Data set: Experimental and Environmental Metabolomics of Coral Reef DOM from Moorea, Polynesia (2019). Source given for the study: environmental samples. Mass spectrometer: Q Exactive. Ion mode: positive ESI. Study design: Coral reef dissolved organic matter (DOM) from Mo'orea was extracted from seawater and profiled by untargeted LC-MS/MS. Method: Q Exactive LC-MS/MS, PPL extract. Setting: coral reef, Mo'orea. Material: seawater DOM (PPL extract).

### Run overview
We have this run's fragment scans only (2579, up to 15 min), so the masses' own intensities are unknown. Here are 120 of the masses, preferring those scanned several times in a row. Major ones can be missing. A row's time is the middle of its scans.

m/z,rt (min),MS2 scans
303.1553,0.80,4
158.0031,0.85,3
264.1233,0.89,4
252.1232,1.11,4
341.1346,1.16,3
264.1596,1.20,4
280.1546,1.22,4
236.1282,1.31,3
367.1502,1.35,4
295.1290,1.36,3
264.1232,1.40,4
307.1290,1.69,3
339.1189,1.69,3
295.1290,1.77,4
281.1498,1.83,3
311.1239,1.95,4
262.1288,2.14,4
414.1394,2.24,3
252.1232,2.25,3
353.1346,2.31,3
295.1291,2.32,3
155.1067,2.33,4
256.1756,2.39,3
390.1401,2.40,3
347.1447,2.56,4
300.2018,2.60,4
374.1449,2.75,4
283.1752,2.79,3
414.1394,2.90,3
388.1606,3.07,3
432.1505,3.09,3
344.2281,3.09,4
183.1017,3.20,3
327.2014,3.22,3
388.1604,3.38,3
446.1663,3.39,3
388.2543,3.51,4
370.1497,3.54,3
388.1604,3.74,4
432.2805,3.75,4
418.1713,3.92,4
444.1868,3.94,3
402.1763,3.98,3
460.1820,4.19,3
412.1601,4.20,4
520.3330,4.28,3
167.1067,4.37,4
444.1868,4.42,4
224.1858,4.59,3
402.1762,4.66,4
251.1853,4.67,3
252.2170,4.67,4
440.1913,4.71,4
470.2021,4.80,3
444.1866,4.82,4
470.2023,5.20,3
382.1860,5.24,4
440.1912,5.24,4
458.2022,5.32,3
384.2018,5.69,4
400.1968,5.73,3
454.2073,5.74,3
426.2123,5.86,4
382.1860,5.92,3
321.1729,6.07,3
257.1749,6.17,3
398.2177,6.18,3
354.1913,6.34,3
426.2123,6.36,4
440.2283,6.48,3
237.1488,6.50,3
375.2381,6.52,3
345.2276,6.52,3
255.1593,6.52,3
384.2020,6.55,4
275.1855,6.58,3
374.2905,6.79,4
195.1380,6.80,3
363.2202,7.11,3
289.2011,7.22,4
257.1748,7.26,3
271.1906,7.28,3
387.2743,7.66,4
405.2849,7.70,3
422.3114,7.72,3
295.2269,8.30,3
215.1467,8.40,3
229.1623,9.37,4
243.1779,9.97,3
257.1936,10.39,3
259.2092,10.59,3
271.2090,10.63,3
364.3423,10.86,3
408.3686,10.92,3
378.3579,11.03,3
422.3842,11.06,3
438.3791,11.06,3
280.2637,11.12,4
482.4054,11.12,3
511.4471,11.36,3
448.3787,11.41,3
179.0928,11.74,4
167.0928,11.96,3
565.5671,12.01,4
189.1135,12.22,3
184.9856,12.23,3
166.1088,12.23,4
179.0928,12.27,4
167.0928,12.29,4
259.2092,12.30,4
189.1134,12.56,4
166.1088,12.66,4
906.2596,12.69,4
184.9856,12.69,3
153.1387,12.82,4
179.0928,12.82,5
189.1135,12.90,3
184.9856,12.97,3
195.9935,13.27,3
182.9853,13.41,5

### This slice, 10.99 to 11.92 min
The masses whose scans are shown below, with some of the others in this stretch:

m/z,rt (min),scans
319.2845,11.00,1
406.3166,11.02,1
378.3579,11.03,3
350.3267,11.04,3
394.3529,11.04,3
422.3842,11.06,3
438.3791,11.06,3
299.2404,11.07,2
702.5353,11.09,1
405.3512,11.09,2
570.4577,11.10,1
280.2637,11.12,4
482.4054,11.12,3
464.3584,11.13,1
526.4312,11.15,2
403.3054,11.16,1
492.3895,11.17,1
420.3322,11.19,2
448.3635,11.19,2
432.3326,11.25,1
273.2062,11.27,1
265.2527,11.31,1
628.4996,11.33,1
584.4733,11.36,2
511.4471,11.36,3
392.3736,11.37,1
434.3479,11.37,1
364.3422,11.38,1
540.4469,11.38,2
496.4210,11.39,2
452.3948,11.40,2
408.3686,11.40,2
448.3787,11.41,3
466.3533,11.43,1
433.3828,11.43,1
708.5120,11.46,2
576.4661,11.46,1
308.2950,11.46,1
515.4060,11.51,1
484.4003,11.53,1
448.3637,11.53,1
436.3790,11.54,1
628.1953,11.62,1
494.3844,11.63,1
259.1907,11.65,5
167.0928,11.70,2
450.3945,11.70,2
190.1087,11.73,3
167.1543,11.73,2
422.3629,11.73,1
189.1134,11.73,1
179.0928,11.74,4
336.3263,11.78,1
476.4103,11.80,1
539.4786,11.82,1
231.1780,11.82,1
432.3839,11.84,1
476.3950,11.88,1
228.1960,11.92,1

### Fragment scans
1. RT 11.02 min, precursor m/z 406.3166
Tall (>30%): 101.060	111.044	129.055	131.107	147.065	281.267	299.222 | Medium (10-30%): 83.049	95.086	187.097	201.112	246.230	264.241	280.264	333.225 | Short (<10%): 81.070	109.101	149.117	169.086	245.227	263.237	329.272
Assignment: Ion C21H44NO6+, likely [M+NH4]+ of C21H40O6; structure open. Class: Fatty Acyls.
Peak formulas, by exact mass:
  m/z 280.264 C18H34NO+
  m/z 263.237 C18H31O+
  m/z 245.227 C18H29+
  m/z 201.112 C10H17O4+
  m/z 187.097 C9H15O4+
  m/z 169.086 C9H13O3+
  m/z 149.117 C7H17O3+
  m/z 147.065 C6H11O4+
  m/z 131.107 C7H15O2+
  m/z 129.055 C6H9O3+
  m/z 111.044 C6H7O2+
  m/z 109.101 C8H13+
  m/z 101.060 C5H9O2+
  m/z 95.086 C7H11+
  m/z 83.049 C5H7O+
  m/z 81.070 C6H9+

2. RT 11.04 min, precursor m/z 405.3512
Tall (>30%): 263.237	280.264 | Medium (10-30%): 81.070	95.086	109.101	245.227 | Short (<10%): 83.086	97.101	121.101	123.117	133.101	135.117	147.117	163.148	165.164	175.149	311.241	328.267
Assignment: Fragments with one fitting formula: 147.117 C11H15+, 123.117 C9H15+, 109.101 C8H13+, 97.101 C7H13+, 95.086 C7H11+, 81.070 C6H9+. Formula: undetermined. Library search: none.

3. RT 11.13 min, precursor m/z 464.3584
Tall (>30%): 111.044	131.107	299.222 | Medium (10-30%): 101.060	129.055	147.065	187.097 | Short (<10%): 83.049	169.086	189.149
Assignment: Ion C24H50NO7+, likely [M+NH4]+ of C24H46O7; structure open. This scan alone may not settle the call.
Peak formulas, by exact mass:
  m/z 189.149 C10H21O3+
  m/z 187.097 C9H15O4+
  m/z 169.086 C9H13O3+
  m/z 147.065 C6H11O4+
  m/z 131.107 C7H15O2+
  m/z 129.055 C6H9O3+
  m/z 111.044 C6H7O2+
  m/z 101.060 C5H9O2+
  m/z 83.049 C5H7O+

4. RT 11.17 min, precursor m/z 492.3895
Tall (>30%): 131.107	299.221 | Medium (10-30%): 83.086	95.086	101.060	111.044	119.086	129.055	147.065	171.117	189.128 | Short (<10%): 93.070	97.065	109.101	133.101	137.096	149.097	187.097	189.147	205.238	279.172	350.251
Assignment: Tentative composition C26H54NO7+. Another ion of the same compound would help confirm this.
Peak formulas, by exact mass:
  m/z 189.128 C13H17O+
  m/z 187.097 C9H15O4+
  m/z 171.117 C13H15+
  m/z 149.097 C10H13O+
  m/z 147.065 C6H11O4+
  m/z 137.096 C9H13O+
  m/z 133.101 C10H13+
  m/z 131.107 C7H15O2+
  m/z 129.055 C6H9O3+
  m/z 119.086 C9H11+
  m/z 111.044 C6H7O2+
  m/z 109.101 C8H13+
  m/z 101.060 C5H9O2+
  m/z 97.065 C6H9O+
  m/z 95.086 C7H11+
  m/z 93.070 C7H9+
  m/z 83.086 C6H11+

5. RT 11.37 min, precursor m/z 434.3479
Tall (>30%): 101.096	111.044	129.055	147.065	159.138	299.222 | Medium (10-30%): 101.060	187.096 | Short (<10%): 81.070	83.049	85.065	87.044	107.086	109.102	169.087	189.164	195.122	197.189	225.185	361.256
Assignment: Tentative composition C23H48NO6+.
Peak formulas, by exact mass:
  m/z 225.185 C14H25O2+
  m/z 197.189 C13H25O+
  m/z 195.122 C8H19O5+
  m/z 189.164 C14H21+
  m/z 187.096 C9H15O4+
  m/z 169.087 C9H13O3+
  m/z 159.138 C9H19O2+
  m/z 147.065 C6H11O4+
  m/z 129.055 C6H9O3+
  m/z 111.044 C6H7O2+
  m/z 109.102 C8H13+
  m/z 107.086 C8H11+
  m/z 101.096 C6H13O+
  m/z 101.060 C5H9O2+
  m/z 87.044 C4H7O2+
  m/z 85.065 C5H9O+
  m/z 83.049 C5H7O+
  m/z 81.070 C6H9+

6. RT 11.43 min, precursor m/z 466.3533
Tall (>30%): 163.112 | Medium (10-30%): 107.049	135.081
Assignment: Tentative composition C27H48NO5+.
Peak formulas, by exact mass:
  m/z 163.112 C11H15O+
  m/z 135.081 C9H11O+
  m/z 107.049 C7H7O+

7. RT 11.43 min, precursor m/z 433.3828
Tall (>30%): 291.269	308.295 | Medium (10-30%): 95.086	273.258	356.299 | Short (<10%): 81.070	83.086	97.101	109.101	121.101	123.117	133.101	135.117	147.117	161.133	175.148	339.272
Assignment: Fragments with one fitting formula: 161.133 C12H17+, 135.117 C10H15+, 133.101 C10H13+, 123.117 C9H15+, 121.101 C9H13+, 109.101 C8H13+, 97.101 C7H13+, 95.086 C7H11+, 81.070 C6H9+. Formula: undetermined. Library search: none.

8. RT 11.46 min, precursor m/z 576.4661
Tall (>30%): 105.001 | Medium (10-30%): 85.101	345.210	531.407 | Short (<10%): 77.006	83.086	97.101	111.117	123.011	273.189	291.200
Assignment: Ion formula C32H66NO5S+; adduct and structure open. Class: Carboxylic acids and derivatives.
Peak formulas, by exact mass:
  m/z 531.407 C30H59O5S+
  m/z 291.200 C15H31O3S+
  m/z 273.189 C15H29O2S+
  m/z 123.011 C3H7O3S+
  m/z 111.117 C8H15+
  m/z 105.001 C3H5O2S+
  m/z 97.101 C7H13+
  m/z 85.101 C6H13+
  m/z 83.086 C6H11+
  m/z 77.006 C2H5OS+

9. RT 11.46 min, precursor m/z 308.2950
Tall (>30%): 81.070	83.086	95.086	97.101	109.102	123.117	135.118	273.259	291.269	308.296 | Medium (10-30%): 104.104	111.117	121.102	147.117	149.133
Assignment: Ion formula C20H38NO+; adduct and structure open.
Peak formulas, by exact mass:
  m/z 308.296 C20H38NO+ precursor
  m/z 291.269 C20H35O+
  m/z 273.259 C20H33+
  m/z 149.133 C11H17+
  m/z 147.117 C11H15+
  m/z 135.118 C10H15+
  m/z 123.117 C9H15+
  m/z 121.102 C9H13+
  m/z 111.117 C8H15+
  m/z 109.102 C8H13+
  m/z 97.101 C7H13+
  m/z 95.086 C7H11+
  m/z 83.086 C6H11+
  m/z 81.070 C6H9+

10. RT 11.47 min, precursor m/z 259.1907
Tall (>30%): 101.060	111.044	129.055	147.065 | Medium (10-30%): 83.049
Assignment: Likely Mono(2-ethylhexyl) adipate, CCCCC(CC)COC(=O)CCCCC(=O)O or a close isomer (C14H26O4, [M+H]+). Class: Fatty Acyls.
Candidates for C14H26O4 [M+H]+, with the chance of each:
  Mono(2-ethylhexyl) adipate, CCCCC(CC)COC(=O)CCCCC(=O)O, p=31%
  Diisobutyl adipate, CC(C)COC(=O)CCCCC(=O)OCC(C)C, p=4%
  something else, p=65%
Peak formulas, by exact mass:
  m/z 147.065 C6H11O4+
  m/z 129.055 C6H9O3+
  m/z 111.044 C6H7O2+
  m/z 101.060 C5H9O2+
  m/z 83.049 C5H7O+

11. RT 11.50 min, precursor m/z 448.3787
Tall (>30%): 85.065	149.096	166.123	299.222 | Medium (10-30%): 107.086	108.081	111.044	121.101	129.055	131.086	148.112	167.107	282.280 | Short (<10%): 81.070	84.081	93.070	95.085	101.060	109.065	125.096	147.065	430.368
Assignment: Ion formula C28H50NO3+; adduct and structure open.
Peak formulas, by exact mass:
  m/z 430.368 C28H48NO2+
  m/z 282.280 C18H36NO+
  m/z 167.107 C10H15O2+
  m/z 166.123 C10H16NO+
  m/z 149.096 C10H13O+
  m/z 148.112 C10H14N+
  m/z 131.086 C10H11+
  m/z 129.055 C6H9O3+
  m/z 125.096 C8H13O+
  m/z 121.101 C9H13+
  m/z 111.044 C6H7O2+
  m/z 109.065 C7H9O+
  m/z 108.081 C7H10N+
  m/z 107.086 C8H11+
  m/z 101.060 C5H9O2+
  m/z 95.085 C7H11+
  m/z 93.070 C7H9+
  m/z 85.065 C5H9O+
  m/z 84.081 C5H10N+
  m/z 81.070 C6H9+

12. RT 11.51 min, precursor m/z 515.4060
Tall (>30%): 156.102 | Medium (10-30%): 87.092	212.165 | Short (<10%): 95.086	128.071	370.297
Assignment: Tentative composition C28H55N2O6+.
Peak formulas, by exact mass:
  m/z 212.165 C12H22NO2+
  m/z 156.102 C8H14NO2+
  m/z 128.071 C6H10NO2+
  m/z 95.086 C7H11+
  m/z 87.092 C4H11N2+

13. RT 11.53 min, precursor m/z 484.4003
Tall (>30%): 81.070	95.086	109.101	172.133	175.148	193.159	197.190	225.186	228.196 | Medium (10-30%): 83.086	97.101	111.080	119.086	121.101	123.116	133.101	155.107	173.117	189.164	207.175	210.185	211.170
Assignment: Tentative composition C28H54NO5+.
Peak formulas, by exact mass:
  m/z 228.196 C13H26NO2+
  m/z 225.186 C14H25O2+
  m/z 211.170 C13H23O2+
  m/z 210.185 C13H24NO+
  m/z 207.175 C14H23O+
  m/z 197.190 C13H25O+
  m/z 193.159 C13H21O+
  m/z 189.164 C14H21+
  m/z 175.148 C13H19+
  m/z 173.117 C9H17O3+
  m/z 172.133 C9H18NO2+
  m/z 155.107 C9H15O2+
  m/z 133.101 C10H13+
  m/z 123.116 C9H15+
  m/z 121.101 C9H13+
  m/z 119.086 C9H11+
  m/z 111.080 C7H11O+
  m/z 109.101 C8H13+
  m/z 97.101 C7H13+
  m/z 95.086 C7H11+
  m/z 83.086 C6H11+
  m/z 81.070 C6H9+

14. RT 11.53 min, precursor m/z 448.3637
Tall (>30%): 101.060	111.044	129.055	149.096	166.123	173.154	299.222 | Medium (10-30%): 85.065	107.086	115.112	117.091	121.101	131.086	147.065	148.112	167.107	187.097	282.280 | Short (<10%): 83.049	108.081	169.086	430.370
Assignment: Tentative composition C24H50NO6+. This scan alone may not settle the call.
Peak formulas, by exact mass:
  m/z 282.280 C18H36NO+
  m/z 187.097 C9H15O4+
  m/z 173.154 C10H21O2+
  m/z 169.086 C9H13O3+
  m/z 167.107 C10H15O2+
  m/z 166.123 C10H16NO+
  m/z 149.096 C10H13O+
  m/z 147.065 C6H11O4+
  m/z 131.086 C10H11+
  m/z 129.055 C6H9O3+
  m/z 121.101 C9H13+
  m/z 117.091 C6H13O2+
  m/z 115.112 C7H15O+
  m/z 111.044 C6H7O2+
  m/z 107.086 C8H11+
  m/z 101.060 C5H9O2+
  m/z 85.065 C5H9O+
  m/z 83.049 C5H7O+

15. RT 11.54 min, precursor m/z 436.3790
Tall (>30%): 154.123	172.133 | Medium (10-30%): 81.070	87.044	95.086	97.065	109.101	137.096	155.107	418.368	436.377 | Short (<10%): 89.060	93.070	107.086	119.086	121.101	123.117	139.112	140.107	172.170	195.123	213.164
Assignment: Ion C27H50NO3+, likely [M+H]+ of C27H49NO3; structure open.
Peak formulas, by exact mass:
  m/z 436.377 C27H50NO3+ precursor
  m/z 418.368 C27H48NO2+
  m/z 213.164 C16H21+
  m/z 172.170 C10H22NO+
  m/z 172.133 C9H18NO2+
  m/z 155.107 C9H15O2+
  m/z 154.123 C9H16NO+
  m/z 140.107 C8H14NO+
  m/z 139.112 C9H15O+
  m/z 137.096 C9H13O+
  m/z 123.117 C9H15+
  m/z 121.101 C9H13+
  m/z 119.086 C9H11+
  m/z 109.101 C8H13+
  m/z 107.086 C8H11+
  m/z 97.065 C6H9O+
  m/z 95.086 C7H11+
  m/z 93.070 C7H9+
  m/z 87.044 C4H7O2+
  m/z 81.070 C6H9+

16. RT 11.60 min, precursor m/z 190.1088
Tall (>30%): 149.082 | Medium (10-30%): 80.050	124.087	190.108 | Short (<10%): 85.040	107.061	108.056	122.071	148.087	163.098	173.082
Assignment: Ion formula C9H12N5+; adduct and structure open.
Peak formulas, by exact mass:
  m/z 190.108 C9H12N5+ precursor
  m/z 173.082 C9H9N4+
  m/z 163.098 C8H11N4+
  m/z 149.082 C7H9N4+
  m/z 148.087 C8H10N3+
  m/z 124.087 C6H10N3+
  m/z 122.071 C6H8N3+
  m/z 108.056 C5H6N3+
  m/z 107.061 C6H7N2+
  m/z 80.050 C5H6N+

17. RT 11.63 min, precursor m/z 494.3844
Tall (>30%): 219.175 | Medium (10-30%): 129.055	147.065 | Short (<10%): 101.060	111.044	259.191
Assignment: Ion formula C29H52NO5+; adduct and structure open. Class: Benzene and substituted derivatives.
Peak formulas, by exact mass:
  m/z 259.191 C14H27O4+
  m/z 219.175 C15H23O+
  m/z 147.065 C6H11O4+
  m/z 129.055 C6H9O3+
  m/z 111.044 C6H7O2+
  m/z 101.060 C5H9O2+

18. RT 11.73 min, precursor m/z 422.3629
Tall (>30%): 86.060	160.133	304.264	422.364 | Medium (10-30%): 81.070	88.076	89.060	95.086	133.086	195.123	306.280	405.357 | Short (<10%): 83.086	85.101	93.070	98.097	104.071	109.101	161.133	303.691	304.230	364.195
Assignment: Ion formula C26H48NO3+; adduct and structure open.
Peak formulas, by exact mass:
  m/z 422.364 C26H48NO3+ precursor
  m/z 306.280 C20H36NO+
  m/z 304.264 C20H34NO+
  m/z 161.133 C12H17+
  m/z 160.133 C8H18NO2+
  m/z 109.101 C8H13+
  m/z 104.071 C4H10NO2+
  m/z 98.097 C6H12N+
  m/z 95.086 C7H11+
  m/z 93.070 C7H9+
  m/z 88.076 C4H10NO+
  m/z 86.060 C4H8NO+
  m/z 85.101 C6H13+
  m/z 83.086 C6H11+
  m/z 81.070 C6H9+

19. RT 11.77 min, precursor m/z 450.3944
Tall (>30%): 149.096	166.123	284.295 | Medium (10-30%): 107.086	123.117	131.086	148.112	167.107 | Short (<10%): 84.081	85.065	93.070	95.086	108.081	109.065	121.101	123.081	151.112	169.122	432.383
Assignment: Ion formula C28H52NO3+; adduct and structure open.
Peak formulas, by exact mass:
  m/z 284.295 C18H38NO+
  m/z 169.122 C10H17O2+
  m/z 167.107 C10H15O2+
  m/z 166.123 C10H16NO+
  m/z 151.112 C10H15O+
  m/z 149.096 C10H13O+
  m/z 148.112 C10H14N+
  m/z 131.086 C10H11+
  m/z 123.117 C9H15+
  m/z 123.081 C8H11O+
  m/z 121.101 C9H13+
  m/z 109.065 C7H9O+
  m/z 108.081 C7H10N+
  m/z 107.086 C8H11+
  m/z 95.086 C7H11+
  m/z 93.070 C7H9+
  m/z 85.065 C5H9O+
  m/z 84.081 C5H10N+

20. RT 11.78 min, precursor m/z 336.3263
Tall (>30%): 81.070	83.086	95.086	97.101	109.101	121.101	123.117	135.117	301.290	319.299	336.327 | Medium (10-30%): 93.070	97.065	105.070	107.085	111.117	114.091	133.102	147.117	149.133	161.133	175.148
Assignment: Ion C22H42NO+, likely [M+H]+ of C22H41NO; structure open.
Peak formulas, by exact mass:
  m/z 336.327 C22H42NO+ precursor
  m/z 319.299 C22H39O+
  m/z 301.290 C22H37+
  m/z 175.148 C13H19+
  m/z 161.133 C12H17+
  m/z 149.133 C11H17+
  m/z 147.117 C11H15+
  m/z 135.117 C10H15+
  m/z 133.102 C10H13+
  m/z 123.117 C9H15+
  m/z 121.101 C9H13+
  m/z 114.091 C6H12NO+
  m/z 111.117 C8H15+
  m/z 109.101 C8H13+
  m/z 107.085 C8H11+
  m/z 105.070 C8H9+
  m/z 97.101 C7H13+
  m/z 97.065 C6H9O+
  m/z 95.086 C7H11+
  m/z 93.070 C7H9+
  m/z 83.086 C6H11+
  m/z 81.070 C6H9+

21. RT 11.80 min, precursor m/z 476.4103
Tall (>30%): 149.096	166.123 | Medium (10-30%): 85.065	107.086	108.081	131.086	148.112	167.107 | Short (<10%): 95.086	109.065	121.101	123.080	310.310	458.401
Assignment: Ion C30H54NO3+, likely [M+H]+ of C30H53NO3; structure open.
Peak formulas, by exact mass:
  m/z 310.310 C20H40NO+
  m/z 167.107 C10H15O2+
  m/z 166.123 C10H16NO+
  m/z 149.096 C10H13O+
  m/z 148.112 C10H14N+
  m/z 131.086 C10H11+
  m/z 123.080 C8H11O+
  m/z 121.101 C9H13+
  m/z 109.065 C7H9O+
  m/z 108.081 C7H10N+
  m/z 107.086 C8H11+
  m/z 95.086 C7H11+
  m/z 85.065 C5H9O+

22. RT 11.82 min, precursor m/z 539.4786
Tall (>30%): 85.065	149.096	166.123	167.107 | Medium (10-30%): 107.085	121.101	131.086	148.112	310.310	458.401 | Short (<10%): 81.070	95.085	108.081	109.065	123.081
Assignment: Ion C32H63N2O4+, likely [M+NH4]+ of C32H59NO4; structure open.
Peak formulas, by exact mass:
  m/z 310.310 C20H40NO+
  m/z 167.107 C10H15O2+
  m/z 166.123 C10H16NO+
  m/z 149.096 C10H13O+
  m/z 148.112 C10H14N+
  m/z 131.086 C10H11+
  m/z 123.081 C8H11O+
  m/z 121.101 C9H13+
  m/z 109.065 C7H9O+
  m/z 108.081 C7H10N+
  m/z 107.085 C8H11+
  m/z 95.085 C7H11+
  m/z 85.065 C5H9O+
  m/z 81.070 C6H9+

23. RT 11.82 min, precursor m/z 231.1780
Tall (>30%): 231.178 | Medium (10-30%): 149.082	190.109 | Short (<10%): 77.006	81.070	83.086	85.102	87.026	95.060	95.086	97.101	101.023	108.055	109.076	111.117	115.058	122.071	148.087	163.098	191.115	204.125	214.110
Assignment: Ion formula C13H27OS+; adduct and structure open. This scan alone may not settle the call.

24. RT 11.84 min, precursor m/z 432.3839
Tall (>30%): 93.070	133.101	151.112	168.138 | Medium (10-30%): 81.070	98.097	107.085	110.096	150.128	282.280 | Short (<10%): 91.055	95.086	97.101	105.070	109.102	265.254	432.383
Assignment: Ion C28H50NO2+, likely [M+H]+ of C28H49NO2; structure open.
Peak formulas, by exact mass:
  m/z 432.383 C28H50NO2+ precursor
  m/z 282.280 C18H36NO+
  m/z 265.254 C18H33O+
  m/z 168.138 C10H18NO+
  m/z 151.112 C10H15O+
  m/z 150.128 C10H16N+
  m/z 133.101 C10H13+
  m/z 110.096 C7H12N+
  m/z 109.102 C8H13+
  m/z 107.085 C8H11+
  m/z 105.070 C8H9+
  m/z 98.097 C6H12N+
  m/z 97.101 C7H13+
  m/z 95.086 C7H11+
  m/z 93.070 C7H9+
  m/z 91.055 C7H7+
  m/z 81.070 C6H9+

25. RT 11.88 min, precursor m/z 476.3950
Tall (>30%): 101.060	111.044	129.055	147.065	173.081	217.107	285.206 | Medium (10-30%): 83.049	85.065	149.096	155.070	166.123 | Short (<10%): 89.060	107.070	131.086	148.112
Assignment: Ion formula C26H54NO6+; adduct and structure open.
Peak formulas, by exact mass:
  m/z 217.107 C10H17O5+
  m/z 173.081 C8H13O4+
  m/z 166.123 C10H16NO+
  m/z 155.070 C8H11O3+
  m/z 149.096 C10H13O+
  m/z 147.065 C6H11O4+
  m/z 131.086 C10H11+
  m/z 129.055 C6H9O3+
  m/z 111.044 C6H7O2+
  m/z 107.070 C4H11O3+
  m/z 101.060 C5H9O2+
  m/z 85.065 C5H9O+
  m/z 83.049 C5H7O+

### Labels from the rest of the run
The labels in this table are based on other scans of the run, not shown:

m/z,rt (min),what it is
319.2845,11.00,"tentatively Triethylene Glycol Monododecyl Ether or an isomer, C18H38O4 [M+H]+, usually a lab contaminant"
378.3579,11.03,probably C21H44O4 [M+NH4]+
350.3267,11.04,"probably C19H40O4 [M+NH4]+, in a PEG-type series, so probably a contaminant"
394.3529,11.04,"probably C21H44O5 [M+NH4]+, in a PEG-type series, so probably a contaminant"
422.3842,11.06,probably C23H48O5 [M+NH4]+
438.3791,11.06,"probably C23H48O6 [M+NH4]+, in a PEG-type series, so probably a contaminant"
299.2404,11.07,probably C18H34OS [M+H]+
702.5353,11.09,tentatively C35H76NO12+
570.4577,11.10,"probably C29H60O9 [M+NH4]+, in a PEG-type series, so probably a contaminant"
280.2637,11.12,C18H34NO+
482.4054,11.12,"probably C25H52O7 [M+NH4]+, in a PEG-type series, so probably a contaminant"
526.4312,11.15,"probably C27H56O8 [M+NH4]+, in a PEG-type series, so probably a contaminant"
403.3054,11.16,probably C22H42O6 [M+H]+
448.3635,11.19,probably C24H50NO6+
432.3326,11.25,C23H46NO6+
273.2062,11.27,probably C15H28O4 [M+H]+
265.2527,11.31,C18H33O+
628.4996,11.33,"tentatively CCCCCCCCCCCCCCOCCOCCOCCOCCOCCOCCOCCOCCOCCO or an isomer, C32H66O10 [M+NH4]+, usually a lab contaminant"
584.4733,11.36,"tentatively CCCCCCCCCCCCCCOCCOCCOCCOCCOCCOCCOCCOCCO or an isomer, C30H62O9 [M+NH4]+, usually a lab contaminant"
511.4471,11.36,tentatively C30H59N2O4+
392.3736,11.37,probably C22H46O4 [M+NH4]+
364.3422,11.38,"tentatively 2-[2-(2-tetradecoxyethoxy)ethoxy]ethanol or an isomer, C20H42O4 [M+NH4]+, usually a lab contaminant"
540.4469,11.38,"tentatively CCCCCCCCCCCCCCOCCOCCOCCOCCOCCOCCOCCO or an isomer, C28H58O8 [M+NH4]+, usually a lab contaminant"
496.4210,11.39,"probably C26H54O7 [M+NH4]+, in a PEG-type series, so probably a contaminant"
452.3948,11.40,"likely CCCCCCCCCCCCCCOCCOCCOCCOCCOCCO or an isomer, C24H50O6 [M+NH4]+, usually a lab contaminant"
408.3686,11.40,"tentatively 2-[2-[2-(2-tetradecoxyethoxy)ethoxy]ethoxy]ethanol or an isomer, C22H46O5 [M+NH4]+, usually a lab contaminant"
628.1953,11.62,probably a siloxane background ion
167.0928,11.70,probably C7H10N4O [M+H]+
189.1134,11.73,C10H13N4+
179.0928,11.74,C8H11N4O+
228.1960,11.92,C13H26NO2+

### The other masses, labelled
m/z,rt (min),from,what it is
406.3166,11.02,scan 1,probably C21H40O6 [M+NH4]+
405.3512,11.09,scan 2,unknown
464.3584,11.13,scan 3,probably C24H46O7 [M+NH4]+
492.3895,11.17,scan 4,tentatively C26H54NO7+
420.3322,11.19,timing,probably [M+NH4]+ of the molecule that gives 403.3054 (C22H42O6)
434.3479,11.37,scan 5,tentatively C23H48NO6+
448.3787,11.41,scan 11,C28H50NO3+
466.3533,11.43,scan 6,tentatively C27H48NO5+
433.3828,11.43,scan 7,unknown
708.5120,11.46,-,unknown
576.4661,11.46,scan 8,C32H66NO5S+
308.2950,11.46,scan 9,C20H38NO+
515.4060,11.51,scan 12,tentatively C28H55N2O6+
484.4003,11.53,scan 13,tentatively C28H54NO5+
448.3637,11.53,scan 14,tentatively C24H50NO6+
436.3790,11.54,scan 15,probably C27H49NO3 [M+H]+
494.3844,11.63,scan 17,C29H52NO5+
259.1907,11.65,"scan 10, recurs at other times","likely Mono(2-ethylhexyl) adipate or an isomer, C14H26O4 [M+H]+, usually a lab contaminant (perhaps background, or a peak's tail)"
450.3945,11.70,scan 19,C28H52NO3+
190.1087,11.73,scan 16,C9H12N5+
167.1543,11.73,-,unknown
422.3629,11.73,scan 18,C26H48NO3+
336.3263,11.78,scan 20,probably C22H41NO [M+H]+
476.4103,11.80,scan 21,probably C30H53NO3 [M+H]+
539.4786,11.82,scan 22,probably C32H59NO4 [M+NH4]+
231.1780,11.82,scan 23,probably C13H27OS+
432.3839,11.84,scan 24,probably C28H49NO2 [M+H]+
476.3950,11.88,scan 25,C26H54NO6+

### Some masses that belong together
- At 11.16 min, 2 masses probably come from one molecule, C22H42O6: 403.3054 [M+H]+ and 420.3322 [M+NH4]+.